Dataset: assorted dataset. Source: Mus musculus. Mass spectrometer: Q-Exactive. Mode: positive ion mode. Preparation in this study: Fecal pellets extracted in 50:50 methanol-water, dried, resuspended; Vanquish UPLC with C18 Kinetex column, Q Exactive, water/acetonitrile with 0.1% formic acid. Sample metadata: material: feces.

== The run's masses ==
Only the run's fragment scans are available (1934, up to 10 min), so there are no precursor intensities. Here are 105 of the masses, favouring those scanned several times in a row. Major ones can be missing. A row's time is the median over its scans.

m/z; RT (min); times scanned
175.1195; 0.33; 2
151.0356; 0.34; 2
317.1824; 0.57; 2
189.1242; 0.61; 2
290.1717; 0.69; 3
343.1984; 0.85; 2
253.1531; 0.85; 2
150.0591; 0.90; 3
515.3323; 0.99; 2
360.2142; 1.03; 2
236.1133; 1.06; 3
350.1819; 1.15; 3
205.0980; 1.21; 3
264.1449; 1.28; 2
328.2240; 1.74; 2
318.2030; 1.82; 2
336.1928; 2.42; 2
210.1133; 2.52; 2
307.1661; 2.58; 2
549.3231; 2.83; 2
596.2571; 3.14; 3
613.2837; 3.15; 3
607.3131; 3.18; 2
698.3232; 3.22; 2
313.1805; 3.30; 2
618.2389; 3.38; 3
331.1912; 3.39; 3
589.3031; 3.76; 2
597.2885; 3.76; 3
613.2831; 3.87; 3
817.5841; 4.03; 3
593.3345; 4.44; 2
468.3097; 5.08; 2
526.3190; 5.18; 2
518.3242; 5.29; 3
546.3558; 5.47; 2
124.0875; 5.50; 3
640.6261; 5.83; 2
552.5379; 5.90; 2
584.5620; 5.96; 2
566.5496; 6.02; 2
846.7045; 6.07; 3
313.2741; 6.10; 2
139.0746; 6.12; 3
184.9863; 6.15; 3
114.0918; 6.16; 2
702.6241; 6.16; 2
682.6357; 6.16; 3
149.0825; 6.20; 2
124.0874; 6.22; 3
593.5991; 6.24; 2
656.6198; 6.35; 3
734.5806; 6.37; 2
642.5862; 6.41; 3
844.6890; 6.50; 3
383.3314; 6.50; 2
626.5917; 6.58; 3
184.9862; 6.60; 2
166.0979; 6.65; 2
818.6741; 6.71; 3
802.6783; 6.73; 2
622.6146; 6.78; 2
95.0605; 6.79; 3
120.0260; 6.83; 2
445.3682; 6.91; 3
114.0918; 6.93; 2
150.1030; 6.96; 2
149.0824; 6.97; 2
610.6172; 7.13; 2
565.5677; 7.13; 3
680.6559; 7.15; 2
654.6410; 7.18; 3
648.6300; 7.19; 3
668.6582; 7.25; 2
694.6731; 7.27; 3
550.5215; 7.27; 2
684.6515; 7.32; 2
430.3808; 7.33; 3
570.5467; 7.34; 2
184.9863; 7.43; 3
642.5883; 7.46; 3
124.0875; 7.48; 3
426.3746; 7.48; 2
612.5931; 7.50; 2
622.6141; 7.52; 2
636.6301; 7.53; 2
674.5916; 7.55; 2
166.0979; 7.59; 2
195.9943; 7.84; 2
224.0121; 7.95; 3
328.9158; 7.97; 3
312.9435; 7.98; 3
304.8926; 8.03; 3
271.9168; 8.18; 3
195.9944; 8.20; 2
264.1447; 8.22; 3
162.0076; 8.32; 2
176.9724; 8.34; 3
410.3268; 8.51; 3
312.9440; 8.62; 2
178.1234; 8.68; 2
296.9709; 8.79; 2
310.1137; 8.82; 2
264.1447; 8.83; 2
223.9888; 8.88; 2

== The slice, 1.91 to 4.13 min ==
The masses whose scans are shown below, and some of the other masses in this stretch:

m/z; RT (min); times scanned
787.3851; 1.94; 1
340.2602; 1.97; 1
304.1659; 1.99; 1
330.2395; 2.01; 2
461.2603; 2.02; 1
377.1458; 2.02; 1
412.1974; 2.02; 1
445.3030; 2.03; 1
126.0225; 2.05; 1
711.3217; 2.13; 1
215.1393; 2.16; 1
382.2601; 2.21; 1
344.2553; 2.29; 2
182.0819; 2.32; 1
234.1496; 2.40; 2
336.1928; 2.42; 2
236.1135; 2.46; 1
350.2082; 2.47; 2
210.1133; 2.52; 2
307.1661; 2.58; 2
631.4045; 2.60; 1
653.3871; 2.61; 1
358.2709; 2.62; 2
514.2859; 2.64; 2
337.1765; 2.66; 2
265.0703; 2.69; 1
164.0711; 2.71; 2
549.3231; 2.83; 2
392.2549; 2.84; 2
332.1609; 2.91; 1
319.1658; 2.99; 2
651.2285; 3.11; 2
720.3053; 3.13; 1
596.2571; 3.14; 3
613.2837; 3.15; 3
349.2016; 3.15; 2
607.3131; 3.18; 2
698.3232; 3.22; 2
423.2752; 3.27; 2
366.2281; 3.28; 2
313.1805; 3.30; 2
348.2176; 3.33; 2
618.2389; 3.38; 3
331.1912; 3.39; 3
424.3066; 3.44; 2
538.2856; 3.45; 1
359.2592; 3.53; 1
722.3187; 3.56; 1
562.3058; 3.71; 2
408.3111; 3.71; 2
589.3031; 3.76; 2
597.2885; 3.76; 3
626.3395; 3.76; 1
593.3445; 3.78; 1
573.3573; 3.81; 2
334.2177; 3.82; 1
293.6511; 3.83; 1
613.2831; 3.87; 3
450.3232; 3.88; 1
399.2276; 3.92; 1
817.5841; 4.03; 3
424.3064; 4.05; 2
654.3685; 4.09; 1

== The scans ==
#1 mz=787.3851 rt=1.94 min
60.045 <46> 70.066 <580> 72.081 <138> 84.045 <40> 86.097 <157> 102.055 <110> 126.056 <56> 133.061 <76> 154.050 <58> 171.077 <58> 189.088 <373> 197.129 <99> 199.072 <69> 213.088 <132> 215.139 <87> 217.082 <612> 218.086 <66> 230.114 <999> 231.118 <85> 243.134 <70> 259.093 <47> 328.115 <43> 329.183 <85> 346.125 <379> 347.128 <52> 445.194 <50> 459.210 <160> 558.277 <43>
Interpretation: Likely formula C33H54N8O14 ([M+H]+, ion C33H55N8O14+). Class: Carboxylic acids and derivatives.
Structure candidates for C33H54N8O14 [M+H]+, most likely first: CCC(C)C(NC(=O)C(CCC(=O)O)NC(=O)C(CCC(=O)O)NC(=O)C(N)CO)C(=O)NC(C(=O)N1CCCC1C(=O)NC(CC(N)=O)C(=O)O)C(C)C (in silico), p=11% | other, p=89%
Fragment ions: 328.115 = C13H18N3O7+ | 259.093 = C10H15N2O6+ | 243.134 = C11H19N2O4+ | 230.114 = C9H16N3O4+ | 217.082 = C8H13N2O5+ | 215.139 = C10H19N2O3+ | 213.088 = C9H13N2O4+ | 197.129 = C10H17N2O2+ | 189.088 = C7H13N2O4+ | 171.077 = C7H11N2O3+ | 154.050 = C7H8NO3+ | 133.061 = C4H9N2O3+ | 126.056 = C6H8NO2+ | 102.055 = C4H8NO2+ | 86.097 = C5H12N+ | 84.045 = C4H6NO+ | 72.081 = C4H10N+ | 70.066 = C4H8N+ | 60.045 = C2H6NO+

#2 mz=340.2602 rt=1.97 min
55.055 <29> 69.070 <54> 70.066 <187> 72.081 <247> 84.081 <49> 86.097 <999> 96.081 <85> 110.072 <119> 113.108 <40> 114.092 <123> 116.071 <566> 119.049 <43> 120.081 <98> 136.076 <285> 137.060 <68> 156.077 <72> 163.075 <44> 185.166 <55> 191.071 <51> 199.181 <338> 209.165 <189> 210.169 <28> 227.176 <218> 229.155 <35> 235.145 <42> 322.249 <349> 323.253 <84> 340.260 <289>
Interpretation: Best ion formula, uncertain: C18H34N3O3+.
Structure candidates for C18H33N3O3 [M+H]+, most likely first: O=C1CCCCCNC(=O)CCCCCNC(=O)CCCCCN1, p=38% | other, p=62%
Fragment ions: 340.260 = precursor | 322.249 = C18H32N3O2+ (H2O lost) | 227.176 = C12H23N2O2+ (C6H11NO lost) | 209.165 = C12H21N2O+ (C6H13NO2 lost) | 199.181 = C11H23N2O+ (C7H11NO2 lost) | 185.166 = C10H21N2O+ (C8H13NO2 lost) | 163.075 = C10H11O2+ | 156.077 = C6H10N3O2+ (C12H24O lost) | 137.060 = C8H9O2+ | 136.076 = C8H10NO+ | 120.081 = C8H10N+ | 119.049 = C8H7O+ | 116.071 = C5H10NO2+ | 114.092 = C6H12NO+ | 110.072 = C5H8N3+ | 96.081 = C6H10N+ | 86.097 = C5H12N+ | 84.081 = C5H10N+ | 72.081 = C4H10N+ | 70.066 = C4H8N+ | 69.070 = C5H9+

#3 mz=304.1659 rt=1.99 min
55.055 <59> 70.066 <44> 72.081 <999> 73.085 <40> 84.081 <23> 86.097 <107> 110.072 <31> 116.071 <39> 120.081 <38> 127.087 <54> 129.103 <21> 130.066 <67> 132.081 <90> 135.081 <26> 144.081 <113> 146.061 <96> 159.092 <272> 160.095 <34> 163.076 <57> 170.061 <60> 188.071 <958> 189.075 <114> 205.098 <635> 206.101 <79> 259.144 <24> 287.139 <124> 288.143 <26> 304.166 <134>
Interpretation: Neutral formula C16H21N3O3 ([M+H]+); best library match Val-trp, SMILES CC(C)C(N)C(=O)NC(Cc1c[nH]c2ccccc12)C(=O)O. Regioisomers cannot be ruled out by MS2. Compound class: Carboxylic acids and derivatives.
Fragment ions: 304.166 = precursor | 287.139 = C16H19N2O3+ (NH3 lost) | 205.098 = C11H13N2O2+ from *NC(Cc1c[nH]c2ccccc12)C(=O)O | 188.071 = C11H10NO2+ from *C(Cc1c[nH]c2ccccc12)C(=O)O | 170.061 = C11H8NO+ (C5H14N2O2 lost) | 163.076 = C10H11O2+ (C6H11N3O lost) | 159.092 = C10H11N2+ tryptophan immonium | 146.061 = C9H8NO+ (C7H14N2O2 lost) | 144.081 = C10H10N+ (C6H12N2O3 lost) | 135.081 = C9H11O+ (C7H11N3O2 lost) | 132.081 = C9H10N+ from *Cc1c[nH]c2ccccc12 | 130.066 = C9H8N+ indolylmethyl (quinolinium) | 129.103 = C6H13N2O+ (C10H9NO2 lost) | 127.087 = C6H11N2O+ (C10H11NO2 lost) | 120.081 = C8H10N+ (C8H12N2O3 lost) | 116.071 = C5H10NO2+ (C11H12N2O lost) | 110.072 = C5H8N3+ (C11H14O3 lost) | 86.097 = C5H12N+ | 84.081 = C5H10N+ | 72.081 = C4H10N+ valine immonium | 70.066 = C4H8N+ | 55.055 = C4H7+

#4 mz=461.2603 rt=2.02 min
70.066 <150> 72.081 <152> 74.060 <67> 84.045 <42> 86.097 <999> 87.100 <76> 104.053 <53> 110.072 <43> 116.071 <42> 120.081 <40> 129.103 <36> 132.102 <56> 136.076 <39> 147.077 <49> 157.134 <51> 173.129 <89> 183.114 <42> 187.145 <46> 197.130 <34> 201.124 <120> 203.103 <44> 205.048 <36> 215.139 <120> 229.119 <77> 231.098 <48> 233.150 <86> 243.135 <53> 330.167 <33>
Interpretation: Likely formula C20H36N4O8 ([M+H]+, ion C20H37N4O8+).
Fragment ions: 243.135 = C11H19N2O4+ | 233.150 = C10H21N2O4+ | 231.098 = C9H15N2O5+ | 229.119 = C10H17N2O4+ | 215.139 = C10H19N2O3+ | 203.103 = C8H15N2O4+ | 201.124 = C9H17N2O3+ | 187.145 = C9H19N2O2+ | 183.114 = C9H15N2O2+ | 173.129 = C8H17N2O2+ | 157.134 = C8H17N2O+ | 147.077 = C5H11N2O3+ | 132.102 = C6H14NO2+ | 116.071 = C5H10NO2+ | 110.072 = C5H8N3+ | 86.097 = C5H12N+ | 84.045 = C4H6NO+ | 74.060 = C3H8NO+ | 72.081 = C4H10N+ | 70.066 = C4H8N+

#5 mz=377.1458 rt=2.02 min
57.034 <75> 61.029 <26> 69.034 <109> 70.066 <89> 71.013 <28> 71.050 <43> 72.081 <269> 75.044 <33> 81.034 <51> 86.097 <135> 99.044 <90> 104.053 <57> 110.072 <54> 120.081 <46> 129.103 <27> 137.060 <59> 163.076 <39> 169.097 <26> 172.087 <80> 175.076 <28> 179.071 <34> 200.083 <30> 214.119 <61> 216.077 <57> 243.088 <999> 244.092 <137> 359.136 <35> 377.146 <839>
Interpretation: Level 3: C17H20N4O6 | [M+H]+ | Riboflavin or isomer | Cc1cc2nc3c(O)nc(=O)nc-3n(CC(O)C(O)C(O)CO)c2cc1C. Compound class: Pteridines and derivatives.
Fragment ions: 377.146 = precursor | 359.136 = C17H19N4O5+ (H2O lost) | 216.077 = C11H10N3O2+ (C6H11NO4 lost) | 200.083 = C11H10N3O+ (C6H11NO5 lost) | 172.087 = C10H10N3+ | 99.044 = C5H7O2+ | 81.034 = C5H5O+ | 75.044 = C3H7O2+ | 71.050 = C4H7O+ | 71.013 = C3H3O2+ | 69.034 = C4H5O+ | 61.029 = C2H5O2+ | 57.034 = C3H5O+

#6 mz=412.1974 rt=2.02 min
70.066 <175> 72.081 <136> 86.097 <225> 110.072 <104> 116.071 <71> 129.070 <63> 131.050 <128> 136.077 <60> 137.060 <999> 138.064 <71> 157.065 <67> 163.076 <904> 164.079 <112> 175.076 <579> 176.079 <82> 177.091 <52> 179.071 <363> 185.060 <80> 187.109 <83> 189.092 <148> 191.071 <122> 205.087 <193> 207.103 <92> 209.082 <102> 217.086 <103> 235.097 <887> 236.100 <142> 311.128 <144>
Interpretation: Composition C20H30NO8+; not identified further.
Fragment ions: 311.128 = C19H19O4+ | 235.097 = C13H15O4+ (C7H15NO4 lost) | 217.086 = C13H13O3+ (C7H17NO5 lost) | 209.082 = C11H13O4+ | 207.103 = C12H15O3+ | 205.087 = C12H13O3+ | 191.071 = C11H11O3+ | 189.092 = C12H13O2+ | 185.060 = C12H9O2+ | 179.071 = C10H11O3+ | 177.091 = C11H13O2+ | 175.076 = C11H11O2+ | 163.076 = C10H11O2+ | 157.065 = C11H9O+ | 137.060 = C8H9O2+ | 131.050 = C9H7O+ | 129.070 = C10H9+

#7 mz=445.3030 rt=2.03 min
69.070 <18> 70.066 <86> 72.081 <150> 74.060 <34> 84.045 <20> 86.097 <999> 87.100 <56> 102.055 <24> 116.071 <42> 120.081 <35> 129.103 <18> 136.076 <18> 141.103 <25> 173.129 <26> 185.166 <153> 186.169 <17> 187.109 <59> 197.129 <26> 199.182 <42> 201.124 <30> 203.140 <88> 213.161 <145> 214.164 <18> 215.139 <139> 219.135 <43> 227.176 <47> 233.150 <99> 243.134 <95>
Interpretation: Likely formula C21H40N4O6 ([M+H]+, ion C21H41N4O6+).
Fragment ions: 243.134 = C11H19N2O4+ | 233.150 = C10H21N2O4+ | 227.176 = C12H23N2O2+ | 219.135 = C9H19N2O4+ | 215.139 = C10H19N2O3+ | 213.161 = C11H21N2O2+ | 203.140 = C9H19N2O3+ | 199.182 = C11H23N2O+ | 187.109 = C8H15N2O3+ | 185.166 = C10H21N2O+ | 116.071 = C5H10NO2+ | 86.097 = C5H12N+ | 72.081 = C4H10N+ | 70.066 = C4H8N+

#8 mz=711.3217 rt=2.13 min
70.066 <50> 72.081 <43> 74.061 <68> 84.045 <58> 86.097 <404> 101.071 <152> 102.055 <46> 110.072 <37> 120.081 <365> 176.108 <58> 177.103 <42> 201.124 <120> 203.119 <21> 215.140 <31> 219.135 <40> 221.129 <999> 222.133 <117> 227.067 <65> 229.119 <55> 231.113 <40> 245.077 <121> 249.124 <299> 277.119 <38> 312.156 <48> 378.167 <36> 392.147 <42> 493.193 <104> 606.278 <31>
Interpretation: Likely formula C31H46N6O13 ([M+H]+, ion C31H47N6O13+). Class: Carboxylic acids and derivatives.
Fragment ions: 392.147 = C18H22N3O7+ | 312.156 = C14H22N3O5+ | 249.124 = C13H17N2O3+ | 245.077 = C9H13N2O6+ | 231.113 = C13H15N2O2+ | 229.119 = C10H17N2O4+ | 227.067 = C9H11N2O5+ | 221.129 = C12H17N2O2+ | 201.124 = C9H17N2O3+ | 177.103 = C10H13N2O+ | 176.108 = C11H14NO+ | 120.081 = C8H10N+ | 102.055 = C4H8NO2+ | 101.071 = C4H9N2O+ | 86.097 = C5H12N+ | 84.045 = C4H6NO+ | 74.061 = C3H8NO+ | 72.081 = C4H10N+ | 70.066 = C4H8N+

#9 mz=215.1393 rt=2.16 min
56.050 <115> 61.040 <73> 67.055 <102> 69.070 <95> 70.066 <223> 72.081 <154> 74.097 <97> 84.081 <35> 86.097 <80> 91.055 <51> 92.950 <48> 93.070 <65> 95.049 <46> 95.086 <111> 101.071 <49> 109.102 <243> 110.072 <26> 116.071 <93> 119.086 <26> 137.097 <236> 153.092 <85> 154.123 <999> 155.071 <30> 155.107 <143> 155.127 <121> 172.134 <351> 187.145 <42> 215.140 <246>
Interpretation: [M+H]+ of C10H18N2O3, probably Dethiobiotin, CC1NC(=O)NC1CCCCCC(=O)O.
Structure candidates for C10H18N2O3 [M+H]+, most likely first: Dethiobiotin, CC1NC(=O)NC1CCCCCC(=O)O, p=74% | other, p=26%
Fragment ions: 215.140 = precursor | 187.145 = C9H19N2O2+ (CO lost) | 172.134 = C9H18NO2+ (HNCO lost) | 155.107 = C9H15O2+ (CH4N2O lost) | 154.123 = C9H16NO+ (CH3NO2 lost) | 153.092 = C9H13O2+ (CH6N2O lost) | 137.097 = C9H13O+ (CH6N2O2 lost) | 116.071 = C5H10NO2+ (C5H9NO lost) | 109.102 = C8H13+ (C2H6N2O3 lost) | 101.071 = C4H9N2O+ from *C1NC(=O)NC1C | 95.086 = C7H11+ (C3H8N2O3 lost) | 95.049 = C6H7O+ (C4H12N2O2 lost) | 93.070 = C7H9+ (C3H10N2O3 lost) | 91.055 = C7H7+ | 86.097 = C5H12N+ (C5H7NO3 lost) | 74.097 = C4H12N+ (C6H7NO3 lost) | 72.081 = C4H10N+ (C6H9NO3 lost) | 70.066 = C4H8N+ (C6H11NO3 lost) | 69.070 = C5H9+ (C5H10N2O3 lost) | 67.055 = C5H7+ (C5H12N2O3 lost) | 56.050 = C3H6N+ (C7H13NO3 lost)

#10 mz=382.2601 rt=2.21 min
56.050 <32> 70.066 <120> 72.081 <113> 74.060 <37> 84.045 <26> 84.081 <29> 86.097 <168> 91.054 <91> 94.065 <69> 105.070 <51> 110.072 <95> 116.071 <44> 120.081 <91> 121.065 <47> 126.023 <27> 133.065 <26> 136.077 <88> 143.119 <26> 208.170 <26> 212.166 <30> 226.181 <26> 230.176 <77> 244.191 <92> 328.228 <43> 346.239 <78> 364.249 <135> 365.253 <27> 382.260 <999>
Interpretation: Likely formula C21H35NO5 ([M+H]+, ion C21H36NO5+).
Fragment ions: 382.260 = precursor | 364.249 = C21H34NO4+ (H2O lost) | 346.239 = C21H32NO3+ (2 H2O lost) | 328.228 = C21H30NO2+ (3 H2O lost) | 244.191 = C13H26NO3+ (C8H10O2 lost) | 230.176 = C12H24NO3+ (C9H12O2 lost) | 226.181 = C13H24NO2+ (C8H12O3 lost) | 212.166 = C12H22NO2+ (C9H14O3 lost) | 208.170 = C13H22NO+ (C8H14O4 lost) | 136.077 = C8H10NO+ | 133.065 = C9H9O+ | 121.065 = C8H9O+ | 120.081 = C8H10N+ | 116.071 = C5H10NO2+ | 105.070 = C8H9+ | 94.065 = C6H8N+ | 91.054 = C7H7+ | 86.097 = C5H12N+ | 84.081 = C5H10N+ | 84.045 = C4H6NO+ | 74.060 = C3H8NO+ | 72.081 = C4H10N+ | 70.066 = C4H8N+ | 56.050 = C3H6N+

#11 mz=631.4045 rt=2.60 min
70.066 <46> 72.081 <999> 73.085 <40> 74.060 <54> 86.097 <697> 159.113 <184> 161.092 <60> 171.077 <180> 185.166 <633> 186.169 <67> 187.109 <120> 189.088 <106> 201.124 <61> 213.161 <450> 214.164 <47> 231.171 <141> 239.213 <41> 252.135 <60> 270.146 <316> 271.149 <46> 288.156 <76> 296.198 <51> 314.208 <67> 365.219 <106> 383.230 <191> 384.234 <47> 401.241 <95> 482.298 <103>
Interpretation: [M+H]+ of C29H54N6O9; a weak lead is CC(C)CC(N)C(=O)NC(C(=O)NC(C(=O)NC(C(=O)NC(CO)C(=O)NC(CC(C)C)C(=O)O)C(C)C)C(C)O)C(C)C or something close to it.
Fragment ions: 482.298 = C23H40N5O6+ (C6H15NO3 lost) | 401.241 = C18H33N4O6+ | 314.208 = C15H28N3O4+ | 296.198 = C15H26N3O3+ | 288.156 = C12H22N3O5+ | 270.146 = C12H20N3O4+ | 252.135 = C12H18N3O3+ | 239.213 = C14H27N2O+ | 231.171 = C11H23N2O3+ | 213.161 = C11H21N2O2+ | 201.124 = C9H17N2O3+ | 189.088 = C7H13N2O4+ | 187.109 = C8H15N2O3+ | 185.166 = C10H21N2O+ | 171.077 = C7H11N2O3+ | 161.092 = C6H13N2O3+ | 159.113 = C7H15N2O2+ | 86.097 = C5H12N+ | 74.060 = C3H8NO+ | 72.081 = C4H10N+ | 70.066 = C4H8N+

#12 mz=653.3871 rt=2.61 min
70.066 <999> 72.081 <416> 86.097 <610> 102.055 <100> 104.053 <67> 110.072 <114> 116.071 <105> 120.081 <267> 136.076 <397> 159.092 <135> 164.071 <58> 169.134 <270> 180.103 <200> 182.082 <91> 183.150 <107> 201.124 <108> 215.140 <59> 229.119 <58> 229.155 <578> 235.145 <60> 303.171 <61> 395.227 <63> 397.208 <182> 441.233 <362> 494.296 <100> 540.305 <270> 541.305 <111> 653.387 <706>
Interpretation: Comes out with scan 11, and the two masses fit one molecule, C29H54N6O9, as [M+H]+ there and [M+Na]+ here. The ion is then C29H54N6NaO9+.
Fragment ions: 653.387 = precursor | 494.296 = C22H41N5NaO6+ (C7H13NO3 lost) | 397.208 = C16H30N4NaO6+ | 303.171 = C17H23N2O3+ | 235.145 = C13H19N2O2+ | 229.155 = C11H21N2O3+ | 215.140 = C10H19N2O3+ | 201.124 = C9H17N2O3+ | 183.150 = C10H19N2O+ | 182.082 = C9H12NO3+ | 180.103 = C10H14NO2+ | 169.134 = C9H17N2O+ | 164.071 = C9H10NO2+ | 159.092 = C10H11N2+ | 136.076 = C8H10NO+ | 120.081 = C8H10N+ | 116.071 = C5H10NO2+ | 110.072 = C5H8N3+ | 102.055 = C4H8NO2+ | 86.097 = C5H12N+ | 72.081 = C4H10N+ | 70.066 = C4H8N+

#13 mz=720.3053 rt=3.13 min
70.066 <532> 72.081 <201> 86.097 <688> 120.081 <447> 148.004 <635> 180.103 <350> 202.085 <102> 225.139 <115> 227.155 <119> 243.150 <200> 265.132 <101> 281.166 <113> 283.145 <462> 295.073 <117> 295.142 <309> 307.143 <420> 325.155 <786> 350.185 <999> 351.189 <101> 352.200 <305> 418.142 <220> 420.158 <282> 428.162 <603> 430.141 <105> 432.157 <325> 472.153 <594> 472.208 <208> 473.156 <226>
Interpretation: Likely formula C35H47N5O8S ([M+Na]+, ion C35H47N5NaO8S+). This ion alone may not settle the call.
Fragment ions: 265.132 = C15H18N2NaO+ | 243.150 = C15H19N2O+ | 202.085 = C10H13NNaO2+ | 180.103 = C10H14NO2+ | 148.004 = C2H7NNaO3S+ | 120.081 = C8H10N+ | 86.097 = C5H12N+ | 72.081 = C4H10N+ | 70.066 = C4H8N+

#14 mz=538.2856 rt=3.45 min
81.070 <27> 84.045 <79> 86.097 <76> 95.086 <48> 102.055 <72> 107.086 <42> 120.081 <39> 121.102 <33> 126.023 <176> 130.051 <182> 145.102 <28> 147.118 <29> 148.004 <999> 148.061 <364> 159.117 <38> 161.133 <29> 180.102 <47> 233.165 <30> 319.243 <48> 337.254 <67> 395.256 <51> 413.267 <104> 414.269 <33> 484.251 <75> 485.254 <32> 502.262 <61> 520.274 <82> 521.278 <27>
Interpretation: Fragments with one fitting formula: 148.061 C5H10NO4+, 130.051 C5H8NO3+, 102.055 C4H8NO2+, 86.097 C5H12N+, 84.045 C4H6NO+. No confident formula. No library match.

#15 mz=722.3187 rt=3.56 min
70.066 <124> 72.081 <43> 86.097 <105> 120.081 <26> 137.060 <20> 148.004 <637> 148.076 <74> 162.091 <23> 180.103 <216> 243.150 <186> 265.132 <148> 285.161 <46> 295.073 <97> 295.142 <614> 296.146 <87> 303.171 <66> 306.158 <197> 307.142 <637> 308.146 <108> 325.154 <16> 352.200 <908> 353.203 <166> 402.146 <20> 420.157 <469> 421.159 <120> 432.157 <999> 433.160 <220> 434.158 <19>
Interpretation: Likely formula C35H49N5O8S ([M+Na]+, ion C35H49N5NaO8S+). Class: Tetrapyrroles and derivatives. This ion alone may not settle the call.
Fragment ions: 265.132 = C15H18N2NaO+ | 243.150 = C15H19N2O+ | 180.103 = C10H14NO2+ | 148.076 = C9H10NO+ | 148.004 = C2H7NNaO3S+ | 86.097 = C5H12N+ | 72.081 = C4H10N+ | 70.066 = C4H8N+

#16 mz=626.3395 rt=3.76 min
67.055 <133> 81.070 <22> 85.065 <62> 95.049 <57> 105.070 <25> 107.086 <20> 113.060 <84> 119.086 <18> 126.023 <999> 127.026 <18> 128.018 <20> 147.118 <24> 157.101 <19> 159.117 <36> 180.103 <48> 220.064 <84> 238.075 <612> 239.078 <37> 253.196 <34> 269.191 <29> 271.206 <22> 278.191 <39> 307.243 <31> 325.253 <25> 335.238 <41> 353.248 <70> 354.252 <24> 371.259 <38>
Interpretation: Fragments with one fitting formula: 113.060 C6H9O2+, 95.049 C6H7O+, 85.065 C5H9O+, 67.055 C5H7+. No confident formula. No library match.

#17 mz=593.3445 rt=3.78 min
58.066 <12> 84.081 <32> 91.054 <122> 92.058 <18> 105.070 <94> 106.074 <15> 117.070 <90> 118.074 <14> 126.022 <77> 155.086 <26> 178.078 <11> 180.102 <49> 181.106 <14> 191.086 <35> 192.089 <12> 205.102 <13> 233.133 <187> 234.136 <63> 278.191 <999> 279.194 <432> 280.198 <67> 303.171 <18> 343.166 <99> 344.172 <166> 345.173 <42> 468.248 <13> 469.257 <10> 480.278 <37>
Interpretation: Fragments with one fitting formula: 117.070 C9H9+, 105.070 C8H9+, 91.054 C7H7+. No confident formula. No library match.

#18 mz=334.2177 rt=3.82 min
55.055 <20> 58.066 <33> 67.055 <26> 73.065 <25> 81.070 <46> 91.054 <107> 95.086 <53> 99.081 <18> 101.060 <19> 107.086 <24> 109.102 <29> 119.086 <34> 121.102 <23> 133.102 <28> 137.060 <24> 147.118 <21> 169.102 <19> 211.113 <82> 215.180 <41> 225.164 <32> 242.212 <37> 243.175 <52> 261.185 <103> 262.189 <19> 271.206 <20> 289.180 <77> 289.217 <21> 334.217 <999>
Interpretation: Fragments with one fitting formula: 169.102 C13H13+, 147.118 C11H15+, 133.102 C10H13+, 121.102 C9H13+, 119.086 C9H11+, 109.102 C8H13+, 107.086 C8H11+, 101.060 C5H9O2+, 99.081 C6H11O+, 95.086 C7H11+, 91.054 C7H7+, 81.070 C6H9+, 73.065 C4H9O+, 67.055 C5H7+, 58.066 C3H8N+, 55.055 C4H7+. Commonly read as 91.054 (benzyl or tropylium), though other structures fit. No confident formula. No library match.

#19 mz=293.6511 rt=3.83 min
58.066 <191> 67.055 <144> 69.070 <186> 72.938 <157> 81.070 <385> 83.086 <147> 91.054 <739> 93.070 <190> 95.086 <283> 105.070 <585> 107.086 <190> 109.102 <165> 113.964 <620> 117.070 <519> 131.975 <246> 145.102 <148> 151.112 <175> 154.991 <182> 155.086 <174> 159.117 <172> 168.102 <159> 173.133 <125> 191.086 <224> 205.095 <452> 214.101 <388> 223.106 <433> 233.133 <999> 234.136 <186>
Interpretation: Fragments with one fitting formula: 93.070 C7H9+, 91.054 C7H7+, 83.086 C6H11+, 81.070 C6H9+, 69.070 C5H9+, 67.055 C5H7+, 58.066 C3H8N+. Commonly read as 91.054 (benzyl or tropylium), though other structures fit. No confident formula. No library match.

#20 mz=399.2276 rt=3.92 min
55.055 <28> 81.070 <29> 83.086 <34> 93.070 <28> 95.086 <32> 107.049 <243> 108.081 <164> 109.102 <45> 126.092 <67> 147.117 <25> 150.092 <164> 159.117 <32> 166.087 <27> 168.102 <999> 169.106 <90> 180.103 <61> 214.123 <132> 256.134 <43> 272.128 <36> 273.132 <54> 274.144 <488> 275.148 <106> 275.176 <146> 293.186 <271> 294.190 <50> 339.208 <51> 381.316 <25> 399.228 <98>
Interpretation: Likely formula C23H30N2O4 ([M+H]+, ion C23H31N2O4+).
Fragment ions: 399.228 = precursor | 339.208 = C21H27N2O2+ (C2H4O2 lost) | 293.186 = C16H25N2O3+ (C7H6O lost) | 275.176 = C16H23N2O2+ (C7H8O2 lost) | 274.144 = C16H20NO3+ (C7H11NO lost) | 256.134 = C16H18NO2+ (C7H13NO2 lost) | 214.123 = C14H16NO+ (C9H15NO3 lost) | 180.103 = C10H14NO2+ | 168.102 = C9H14NO2+ | 150.092 = C9H12NO+ | 126.092 = C7H12NO+ | 109.102 = C8H13+ | 108.081 = C7H10N+ | 107.049 = C7H7O+

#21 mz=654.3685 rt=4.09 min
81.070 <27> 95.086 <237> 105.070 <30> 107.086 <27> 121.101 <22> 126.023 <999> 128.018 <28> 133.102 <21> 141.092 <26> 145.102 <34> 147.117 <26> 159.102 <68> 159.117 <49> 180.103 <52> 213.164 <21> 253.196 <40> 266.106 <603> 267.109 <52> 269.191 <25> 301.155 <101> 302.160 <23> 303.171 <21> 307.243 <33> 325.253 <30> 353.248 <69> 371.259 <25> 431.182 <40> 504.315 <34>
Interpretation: Fragments with one fitting formula: 159.102 C8H15O3+, 95.086 C7H11+. No confident formula. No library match.

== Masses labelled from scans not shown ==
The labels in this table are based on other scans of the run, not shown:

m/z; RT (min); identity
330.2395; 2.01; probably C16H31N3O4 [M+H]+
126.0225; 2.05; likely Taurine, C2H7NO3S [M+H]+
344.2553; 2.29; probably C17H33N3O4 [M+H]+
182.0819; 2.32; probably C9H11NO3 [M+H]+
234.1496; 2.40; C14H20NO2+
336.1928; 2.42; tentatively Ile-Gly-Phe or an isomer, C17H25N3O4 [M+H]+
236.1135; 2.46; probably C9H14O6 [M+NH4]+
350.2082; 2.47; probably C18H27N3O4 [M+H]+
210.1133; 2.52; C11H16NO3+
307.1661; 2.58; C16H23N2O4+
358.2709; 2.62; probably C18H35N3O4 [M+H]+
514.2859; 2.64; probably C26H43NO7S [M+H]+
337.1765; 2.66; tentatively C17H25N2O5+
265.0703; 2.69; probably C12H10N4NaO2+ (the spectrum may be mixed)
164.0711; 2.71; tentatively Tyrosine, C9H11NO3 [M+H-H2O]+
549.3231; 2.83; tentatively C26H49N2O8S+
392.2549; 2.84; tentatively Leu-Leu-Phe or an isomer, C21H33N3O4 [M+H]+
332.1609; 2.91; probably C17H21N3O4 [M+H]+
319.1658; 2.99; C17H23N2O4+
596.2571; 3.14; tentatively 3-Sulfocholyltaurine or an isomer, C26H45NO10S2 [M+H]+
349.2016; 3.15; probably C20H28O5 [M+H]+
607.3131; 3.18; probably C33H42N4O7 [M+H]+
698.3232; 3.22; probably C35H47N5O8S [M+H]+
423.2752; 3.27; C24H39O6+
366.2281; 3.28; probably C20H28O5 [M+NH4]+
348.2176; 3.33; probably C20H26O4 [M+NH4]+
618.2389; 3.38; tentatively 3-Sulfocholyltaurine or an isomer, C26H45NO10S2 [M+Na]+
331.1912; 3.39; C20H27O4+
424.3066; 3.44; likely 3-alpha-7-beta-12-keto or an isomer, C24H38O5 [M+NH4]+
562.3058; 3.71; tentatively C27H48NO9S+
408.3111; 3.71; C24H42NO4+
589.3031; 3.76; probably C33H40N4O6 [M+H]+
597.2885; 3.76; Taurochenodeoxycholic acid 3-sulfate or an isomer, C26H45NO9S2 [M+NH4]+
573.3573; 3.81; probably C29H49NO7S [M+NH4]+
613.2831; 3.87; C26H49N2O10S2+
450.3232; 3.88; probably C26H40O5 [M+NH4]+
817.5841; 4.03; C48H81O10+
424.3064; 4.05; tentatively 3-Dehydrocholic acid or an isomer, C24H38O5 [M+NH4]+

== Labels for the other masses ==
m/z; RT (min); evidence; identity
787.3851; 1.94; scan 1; probably C33H54N8O14 [M+H]+
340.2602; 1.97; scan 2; tentatively C18H34N3O3+
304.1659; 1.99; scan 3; putatively Val-trp, C16H21N3O3 [M+H]+
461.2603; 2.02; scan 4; probably C20H36N4O8 [M+H]+
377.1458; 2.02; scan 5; tentatively Riboflavin or an isomer, C17H20N4O6 [M+H]+
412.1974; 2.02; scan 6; C20H30NO8+
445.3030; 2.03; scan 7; probably C21H40N4O6 [M+H]+
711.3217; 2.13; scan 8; probably C31H46N6O13 [M+H]+
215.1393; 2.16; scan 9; likely Dethiobiotin, C10H18N2O3 [M+H]+
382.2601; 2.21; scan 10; probably C21H35NO5 [M+H]+
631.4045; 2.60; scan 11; tentatively CC(C)CC(N)C(=O)NC(C(=O)NC(C(=O)NC(C(=O)NC(CO)C(=O)NC(CC(C)C)C(=O)O)C(C)C)C(C)O)C(C)C or an isomer, C29H54N6O9 [M+H]+
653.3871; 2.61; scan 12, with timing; probably [M+Na]+ of the molecule that gives 631.4045 (C29H54N6O9)
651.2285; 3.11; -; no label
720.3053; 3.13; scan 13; probably C35H47N5O8S [M+Na]+
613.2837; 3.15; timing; probably [M+NH4]+ of the molecule that gives 596.2571 (tentatively 3-Sulfocholyltaurine or an isomer)
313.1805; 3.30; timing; probably [M+H-2H2O]+ of the molecule that gives 366.2281 (C20H28O5)
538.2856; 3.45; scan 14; no label
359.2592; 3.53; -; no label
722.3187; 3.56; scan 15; probably C35H49N5O8S [M+Na]+
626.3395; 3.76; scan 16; no label
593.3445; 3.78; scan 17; no label
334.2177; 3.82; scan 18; no label
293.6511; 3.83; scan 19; no label
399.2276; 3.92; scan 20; probably C23H30N2O4 [M+H]+
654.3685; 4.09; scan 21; no label

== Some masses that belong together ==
- At 2.60 min, 2 masses probably come from one molecule, tentatively CC(C)CC(N)C(=O)NC(C(=O)NC(C(=O)NC(C(=O)NC(CO)C(=O)NC(CC(C)C)C(=O)O)C(C)C)C(C)O)C(C)C or an isomer (C29H54N6O9): 631.4045 [M+H]+ and 653.3871 [M+Na]+.
- At 3.14 min, 2 masses probably come from one molecule, tentatively 3-Sulfocholyltaurine or an isomer (C26H45NO10S2): 596.2571 [M+H]+ and 613.2837 [M+NH4]+.
- At 3.28 min, 2 masses probably come from one molecule, C20H28O5: 366.2281 [M+NH4]+ and 313.1805 [M+H-2H2O]+.